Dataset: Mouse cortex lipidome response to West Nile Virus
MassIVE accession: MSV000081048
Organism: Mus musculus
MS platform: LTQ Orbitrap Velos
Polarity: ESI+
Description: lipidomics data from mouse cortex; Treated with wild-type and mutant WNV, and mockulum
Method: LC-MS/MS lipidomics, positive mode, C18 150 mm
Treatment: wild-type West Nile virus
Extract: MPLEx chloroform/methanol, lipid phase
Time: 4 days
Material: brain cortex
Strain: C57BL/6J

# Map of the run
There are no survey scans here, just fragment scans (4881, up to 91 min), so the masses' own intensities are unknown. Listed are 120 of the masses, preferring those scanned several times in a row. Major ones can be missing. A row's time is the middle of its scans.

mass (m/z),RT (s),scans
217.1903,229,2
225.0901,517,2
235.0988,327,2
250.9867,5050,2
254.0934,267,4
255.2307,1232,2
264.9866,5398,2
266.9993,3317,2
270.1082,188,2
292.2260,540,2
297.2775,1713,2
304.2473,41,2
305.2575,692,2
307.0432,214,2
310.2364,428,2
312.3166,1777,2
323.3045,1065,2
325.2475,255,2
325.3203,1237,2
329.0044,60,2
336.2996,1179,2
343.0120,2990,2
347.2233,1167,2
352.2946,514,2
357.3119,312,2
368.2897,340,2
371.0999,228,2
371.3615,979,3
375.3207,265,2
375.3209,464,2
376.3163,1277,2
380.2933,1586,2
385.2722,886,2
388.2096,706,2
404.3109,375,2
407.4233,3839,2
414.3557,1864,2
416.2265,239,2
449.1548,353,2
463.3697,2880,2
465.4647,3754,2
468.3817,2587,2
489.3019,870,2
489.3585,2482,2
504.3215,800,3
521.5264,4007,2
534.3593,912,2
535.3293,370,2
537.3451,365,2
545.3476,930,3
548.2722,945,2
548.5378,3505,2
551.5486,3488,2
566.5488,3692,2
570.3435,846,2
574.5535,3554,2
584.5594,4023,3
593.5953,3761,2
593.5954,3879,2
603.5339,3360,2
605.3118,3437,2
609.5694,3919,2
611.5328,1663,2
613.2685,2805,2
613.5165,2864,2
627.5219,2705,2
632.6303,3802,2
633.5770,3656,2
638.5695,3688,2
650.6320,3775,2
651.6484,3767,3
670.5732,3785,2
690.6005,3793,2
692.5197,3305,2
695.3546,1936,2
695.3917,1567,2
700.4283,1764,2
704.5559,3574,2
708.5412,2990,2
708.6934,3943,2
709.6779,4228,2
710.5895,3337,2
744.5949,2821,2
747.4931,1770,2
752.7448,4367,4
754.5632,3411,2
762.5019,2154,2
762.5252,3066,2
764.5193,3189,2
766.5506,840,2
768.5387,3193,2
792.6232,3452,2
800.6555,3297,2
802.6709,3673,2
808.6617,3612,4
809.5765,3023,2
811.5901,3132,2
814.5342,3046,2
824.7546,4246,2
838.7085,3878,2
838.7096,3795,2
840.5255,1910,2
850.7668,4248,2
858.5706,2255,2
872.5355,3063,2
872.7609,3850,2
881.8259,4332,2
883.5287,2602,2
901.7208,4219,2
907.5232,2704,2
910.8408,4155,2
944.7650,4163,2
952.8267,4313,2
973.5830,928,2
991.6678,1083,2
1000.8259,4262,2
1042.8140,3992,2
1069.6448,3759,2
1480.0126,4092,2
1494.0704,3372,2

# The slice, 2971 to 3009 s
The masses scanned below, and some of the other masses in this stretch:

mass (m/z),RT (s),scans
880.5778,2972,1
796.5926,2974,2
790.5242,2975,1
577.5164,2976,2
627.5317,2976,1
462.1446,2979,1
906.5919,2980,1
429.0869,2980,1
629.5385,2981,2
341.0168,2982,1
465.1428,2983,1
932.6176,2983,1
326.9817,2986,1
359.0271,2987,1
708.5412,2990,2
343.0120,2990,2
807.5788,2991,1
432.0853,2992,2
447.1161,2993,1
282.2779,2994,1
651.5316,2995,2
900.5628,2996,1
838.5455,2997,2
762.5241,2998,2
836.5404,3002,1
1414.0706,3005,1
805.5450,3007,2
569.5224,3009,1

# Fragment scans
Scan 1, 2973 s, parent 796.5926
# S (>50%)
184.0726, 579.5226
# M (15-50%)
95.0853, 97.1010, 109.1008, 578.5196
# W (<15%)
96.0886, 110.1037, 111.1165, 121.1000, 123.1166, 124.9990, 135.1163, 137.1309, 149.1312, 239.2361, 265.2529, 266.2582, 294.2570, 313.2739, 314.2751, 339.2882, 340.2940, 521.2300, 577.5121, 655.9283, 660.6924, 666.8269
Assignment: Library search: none. Formula: undetermined. By mass alone: 135.1163 C10H15+, 111.1165 C8H15+, 109.1008 C8H13+, 97.1010 C7H13+, 95.0853 C7H11+.

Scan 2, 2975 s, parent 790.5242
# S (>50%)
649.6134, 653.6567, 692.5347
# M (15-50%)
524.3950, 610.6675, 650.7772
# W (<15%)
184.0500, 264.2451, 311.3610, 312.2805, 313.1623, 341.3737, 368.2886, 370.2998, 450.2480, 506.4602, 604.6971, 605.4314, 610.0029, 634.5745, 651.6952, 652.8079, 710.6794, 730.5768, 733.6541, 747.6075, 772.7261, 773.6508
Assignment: Best ion formula, uncertain: C45H75NO8P+. The selected precursor is its M+2 isotope peak.

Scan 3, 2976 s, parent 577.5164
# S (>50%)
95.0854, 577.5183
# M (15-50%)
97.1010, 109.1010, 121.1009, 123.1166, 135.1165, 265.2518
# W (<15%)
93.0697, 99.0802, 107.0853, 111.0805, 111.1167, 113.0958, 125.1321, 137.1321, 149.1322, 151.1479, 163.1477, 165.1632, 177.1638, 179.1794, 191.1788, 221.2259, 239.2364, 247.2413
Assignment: Composition C37H69O4+; not identified further. Likely class: Glycerolipids.
Peak formulas, by exact mass: 577.5183: C37H69O4+ precursor | 265.2518: C18H33O+ | 247.2413: C18H31+ | 239.2364: C16H31O+ | 165.1632: C12H21+ | 163.1477: C12H19+ | 151.1479: C11H19+ | 149.1322: C11H17+ | 137.1321: C10H17+ | 135.1165: C10H15+ | 125.1321: C9H17+ | 123.1166: C9H15+ | 121.1009: C9H13+ | 111.1167: C8H15+ | 109.1010: C8H13+ | 107.0853: C8H11+ | 97.1010: C7H13+ | 95.0854: C7H11+ | 93.0697: C7H9+

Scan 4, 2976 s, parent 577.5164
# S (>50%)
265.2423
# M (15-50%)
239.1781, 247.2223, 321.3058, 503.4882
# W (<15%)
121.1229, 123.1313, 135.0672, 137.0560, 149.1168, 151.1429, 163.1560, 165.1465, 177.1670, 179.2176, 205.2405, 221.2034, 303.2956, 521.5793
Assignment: Composition C37H69O4+; not identified further. A better scan would help confirm this.

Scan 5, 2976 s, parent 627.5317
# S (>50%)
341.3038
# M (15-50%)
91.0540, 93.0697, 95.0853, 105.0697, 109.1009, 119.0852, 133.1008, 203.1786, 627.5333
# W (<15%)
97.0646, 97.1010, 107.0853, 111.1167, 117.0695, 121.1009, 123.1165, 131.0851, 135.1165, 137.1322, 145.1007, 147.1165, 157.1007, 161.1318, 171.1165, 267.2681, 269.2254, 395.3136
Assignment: Best ion formula, uncertain: C41H71O4+.
Peak formulas, by exact mass: 627.5333: C41H71O4+ precursor | 395.3136: C24H43O4+ | 341.3038: C21H41O3+ | 269.2254: C20H29+ | 267.2681: C18H35O+ | 203.1786: C15H23+ | 171.1165: C13H15+ | 161.1318: C12H17+ | 157.1007: C12H13+ | 147.1165: C11H15+ | 145.1007: C11H13+ | 137.1322: C10H17+ | 135.1165: C10H15+ | 133.1008: C10H13+ | 131.0851: C10H11+ | 123.1165: C9H15+ | 121.1009: C9H13+ | 119.0852: C9H11+ | 117.0695: C9H9+ | 111.1167: C8H15+ | 109.1009: C8H13+ | 107.0853: C8H11+ | 105.0697: C8H9+ | 97.1010: C7H13+ | 97.0646: C6H9O+ | 95.0853: C7H11+ | 93.0697: C7H9+ | 91.0540: C7H7+

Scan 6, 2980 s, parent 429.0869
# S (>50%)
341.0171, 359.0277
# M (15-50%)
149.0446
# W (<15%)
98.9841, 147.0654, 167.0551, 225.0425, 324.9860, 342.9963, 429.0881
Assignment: Likely siloxane background ion.

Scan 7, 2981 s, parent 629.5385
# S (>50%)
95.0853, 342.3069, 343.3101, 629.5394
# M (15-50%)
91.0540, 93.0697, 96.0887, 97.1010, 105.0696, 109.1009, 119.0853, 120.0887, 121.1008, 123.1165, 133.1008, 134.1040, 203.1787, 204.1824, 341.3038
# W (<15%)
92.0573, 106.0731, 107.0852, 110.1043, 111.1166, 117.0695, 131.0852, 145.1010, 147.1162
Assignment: Best ion formula, uncertain: C41H71O4+. The selected precursor is its M+2 isotope peak.

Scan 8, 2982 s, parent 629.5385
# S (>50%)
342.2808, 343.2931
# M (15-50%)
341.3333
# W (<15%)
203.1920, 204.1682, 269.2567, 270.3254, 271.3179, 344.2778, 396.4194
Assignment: Best ion formula, uncertain: C41H71O4+. The selected precursor is its M+2 isotope peak.

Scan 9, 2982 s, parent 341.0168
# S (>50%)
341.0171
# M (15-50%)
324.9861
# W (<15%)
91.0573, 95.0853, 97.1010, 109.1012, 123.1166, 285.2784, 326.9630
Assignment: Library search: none. Ranked ion formulas (unconfirmed): C10H15O9P2+ 0.56. Top candidate: [M+H]+ of C10H14O9P2. If C10H15O9P2+: assigned product ions: 324.9861 C9H11O9P2+, 95.0853 C7H11+.

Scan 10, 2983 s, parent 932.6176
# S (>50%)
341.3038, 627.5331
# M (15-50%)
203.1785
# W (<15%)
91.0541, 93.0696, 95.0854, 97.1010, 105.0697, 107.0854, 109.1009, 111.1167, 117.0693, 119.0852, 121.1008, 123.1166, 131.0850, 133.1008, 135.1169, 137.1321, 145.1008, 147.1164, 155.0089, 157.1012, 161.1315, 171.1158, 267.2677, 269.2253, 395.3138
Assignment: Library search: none. Formula: undetermined. By mass alone: 133.1008 C10H13+, 131.0850 C10H11+, 121.1008 C9H13+, 119.0852 C9H11+, 109.1009 C8H13+, 105.0697 C8H9+, 97.1010 C7H13+, 95.0854 C7H11+, 93.0696 C7H9+, 91.0541 C7H7+.

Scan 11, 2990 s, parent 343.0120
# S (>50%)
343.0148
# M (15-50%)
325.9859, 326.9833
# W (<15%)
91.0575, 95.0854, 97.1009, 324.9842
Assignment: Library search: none. Ranked ion formulas (unconfirmed): C9H12N4NaO5S2+ 0.09. Losses from the precursor: NH3 to 325.9859.

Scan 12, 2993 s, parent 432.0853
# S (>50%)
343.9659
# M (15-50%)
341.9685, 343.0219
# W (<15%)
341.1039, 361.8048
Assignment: Likely inorganic or metal-containing ion.

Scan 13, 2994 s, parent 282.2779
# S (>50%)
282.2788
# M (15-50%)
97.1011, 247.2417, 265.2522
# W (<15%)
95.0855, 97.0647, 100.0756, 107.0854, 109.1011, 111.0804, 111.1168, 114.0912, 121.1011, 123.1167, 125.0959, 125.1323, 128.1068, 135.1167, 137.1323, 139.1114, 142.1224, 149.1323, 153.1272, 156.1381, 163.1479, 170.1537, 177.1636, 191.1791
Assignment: Tentatively the lipid FA 18:1 amide (C18H35NO, [M+H]+).
Peak formulas, by exact mass: 282.2788: C18H36NO+ precursor | 265.2522: C18H33O+ | 247.2417: C18H31+ | 170.1537: C10H20NO+ | 156.1381: C9H18NO+ | 153.1272: C10H17O+ | 149.1323: C11H17+ | 142.1224: C8H16NO+ | 139.1114: C9H15O+ | 137.1323: C10H17+ | 135.1167: C10H15+ | 128.1068: C7H14NO+ | 125.1323: C9H17+ | 125.0959: C8H13O+ | 123.1167: C9H15+ | 121.1011: C9H13+ | 114.0912: C6H12NO+ | 111.1168: C8H15+ | 111.0804: C7H11O+ | 109.1011: C8H13+ | 107.0854: C8H11+ | 100.0756: C5H10NO+ | 97.1011: C7H13+ | 97.0647: C6H9O+ | 95.0855: C7H11+

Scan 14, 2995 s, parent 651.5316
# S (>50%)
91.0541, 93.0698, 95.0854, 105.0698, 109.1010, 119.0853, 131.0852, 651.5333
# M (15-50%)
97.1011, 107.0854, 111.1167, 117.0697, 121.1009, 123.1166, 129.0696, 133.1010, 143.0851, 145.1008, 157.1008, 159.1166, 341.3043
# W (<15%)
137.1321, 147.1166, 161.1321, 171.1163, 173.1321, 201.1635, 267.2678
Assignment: Ion C43H71O4+, likely [M+H-H2O]+ of C43H72O5; structure open. Likely class: Glycerolipids.
Peak formulas, by exact mass: 651.5333: C43H71O4+ precursor | 341.3043: C21H41O3+ | 267.2678: C18H35O+ | 201.1635: C15H21+ | 173.1321: C13H17+ | 171.1163: C13H15+ | 161.1321: C12H17+ | 159.1166: C12H15+ | 157.1008: C12H13+ | 147.1166: C11H15+ | 145.1008: C11H13+ | 143.0851: C11H11+ | 137.1321: C10H17+ | 133.1010: C10H13+ | 131.0852: C10H11+ | 129.0696: C10H9+ | 123.1166: C9H15+ | 121.1009: C9H13+ | 119.0853: C9H11+ | 117.0697: C9H9+ | 111.1167: C8H15+ | 109.1010: C8H13+ | 107.0854: C8H11+ | 105.0698: C8H9+ | 97.1011: C7H13+ | 95.0854: C7H11+ | 93.0698: C7H9+ | 91.0541: C7H7+

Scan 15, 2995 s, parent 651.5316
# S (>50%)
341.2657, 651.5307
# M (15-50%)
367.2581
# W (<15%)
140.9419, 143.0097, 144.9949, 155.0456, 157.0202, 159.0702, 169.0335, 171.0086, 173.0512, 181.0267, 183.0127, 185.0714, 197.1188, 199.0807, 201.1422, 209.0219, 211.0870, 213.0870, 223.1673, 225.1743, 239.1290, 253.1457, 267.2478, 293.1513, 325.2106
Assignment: Composition C43H71O4+; not identified further. A better scan would help confirm this.

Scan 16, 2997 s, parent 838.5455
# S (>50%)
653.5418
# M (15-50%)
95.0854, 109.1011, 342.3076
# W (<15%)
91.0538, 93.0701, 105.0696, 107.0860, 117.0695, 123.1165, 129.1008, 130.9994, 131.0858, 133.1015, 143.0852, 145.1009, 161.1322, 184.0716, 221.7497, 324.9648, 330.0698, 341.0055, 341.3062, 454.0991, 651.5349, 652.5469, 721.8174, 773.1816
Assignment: Tentatively the lipid PS 40:6 (C46H78NO10P, [M+H]+). The selected precursor is its M+2 isotope peak.

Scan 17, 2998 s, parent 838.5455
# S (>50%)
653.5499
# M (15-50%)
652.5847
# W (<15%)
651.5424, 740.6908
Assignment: Best ion formula, uncertain: C46H79NO10P+. The selected precursor is its M+2 isotope peak.

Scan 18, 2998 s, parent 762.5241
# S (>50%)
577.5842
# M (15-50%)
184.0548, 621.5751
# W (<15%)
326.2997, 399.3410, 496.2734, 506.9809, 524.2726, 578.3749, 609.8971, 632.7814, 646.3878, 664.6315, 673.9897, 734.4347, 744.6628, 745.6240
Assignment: Composition C40H77NO10P+; not identified further. A better scan would help confirm this.

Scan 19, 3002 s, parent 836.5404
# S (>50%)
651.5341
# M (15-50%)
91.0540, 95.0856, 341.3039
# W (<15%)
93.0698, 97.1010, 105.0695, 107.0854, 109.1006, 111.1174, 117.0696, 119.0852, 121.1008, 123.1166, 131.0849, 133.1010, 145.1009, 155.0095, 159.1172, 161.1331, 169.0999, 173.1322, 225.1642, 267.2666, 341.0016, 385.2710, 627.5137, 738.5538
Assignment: [M+H]+ of PS 40:6, C46H78NO10P (rule-based lipid annotation).
Peak formulas, by exact mass: 651.5341: C43H71O4+ | 627.5137: C44H67O2+ | 385.2710: C18H42O6P+ | 341.3039: C21H41O3+ | 267.2666: C18H35O+ | 225.1642: C17H21+ | 173.1322: C13H17+ | 169.0999: C13H13+ | 161.1331: C12H17+ | 159.1172: C12H15+ | 155.0095: C3H8O5P+ | 145.1009: C11H13+ | 133.1010: C10H13+ | 131.0849: C10H11+ | 123.1166: C9H15+ | 121.1008: C9H13+ | 119.0852: C9H11+ | 117.0696: C9H9+ | 111.1174: C8H15+ | 109.1006: C8H13+ | 107.0854: C8H11+ | 105.0695: C8H9+ | 97.1010: C7H13+ | 95.0856: C7H11+ | 93.0698: C7H9+ | 91.0540: C7H7+

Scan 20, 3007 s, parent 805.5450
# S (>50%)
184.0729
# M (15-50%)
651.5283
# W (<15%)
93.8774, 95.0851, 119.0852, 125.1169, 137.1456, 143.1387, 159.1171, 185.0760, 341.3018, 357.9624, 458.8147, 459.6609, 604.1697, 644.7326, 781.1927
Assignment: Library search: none. Formula: undetermined. By mass alone: 159.1171 C12H15+, 119.0852 C9H11+, 95.0851 C7H11+.

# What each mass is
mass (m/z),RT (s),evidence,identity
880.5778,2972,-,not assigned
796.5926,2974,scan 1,not assigned
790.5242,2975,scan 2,perhaps an isotope peak of C45H75NO8P+
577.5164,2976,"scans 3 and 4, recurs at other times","C37H69O4+ (perhaps background, or a peak's tail)"
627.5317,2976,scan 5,tentatively C41H71O4+
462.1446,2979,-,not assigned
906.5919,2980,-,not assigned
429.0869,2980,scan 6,probably a siloxane background ion
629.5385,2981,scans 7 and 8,perhaps an isotope peak of C41H71O4+
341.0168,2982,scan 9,not assigned
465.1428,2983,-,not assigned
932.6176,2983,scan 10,not assigned
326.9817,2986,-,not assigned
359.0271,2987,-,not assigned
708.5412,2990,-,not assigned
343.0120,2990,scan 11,not assigned
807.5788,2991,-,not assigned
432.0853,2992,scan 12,probably an inorganic or metal-containing ion
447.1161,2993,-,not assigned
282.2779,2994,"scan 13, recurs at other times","tentatively FA 18:1 amide, C18H35NO [M+H]+, usually a lab contaminant (perhaps background, or a peak's tail)"
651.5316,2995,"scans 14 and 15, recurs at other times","probably C43H72O5 [M+H-H2O]+ (perhaps background, or a peak's tail)"
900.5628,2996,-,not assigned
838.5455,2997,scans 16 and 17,perhaps an isotope peak of C46H79NO10P+
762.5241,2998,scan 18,probably C40H77NO10P+
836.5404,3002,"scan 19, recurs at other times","PS 40:6, C46H78NO10P [M+H]+ (perhaps background, or a peak's tail)"
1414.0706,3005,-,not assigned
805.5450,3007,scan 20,not assigned
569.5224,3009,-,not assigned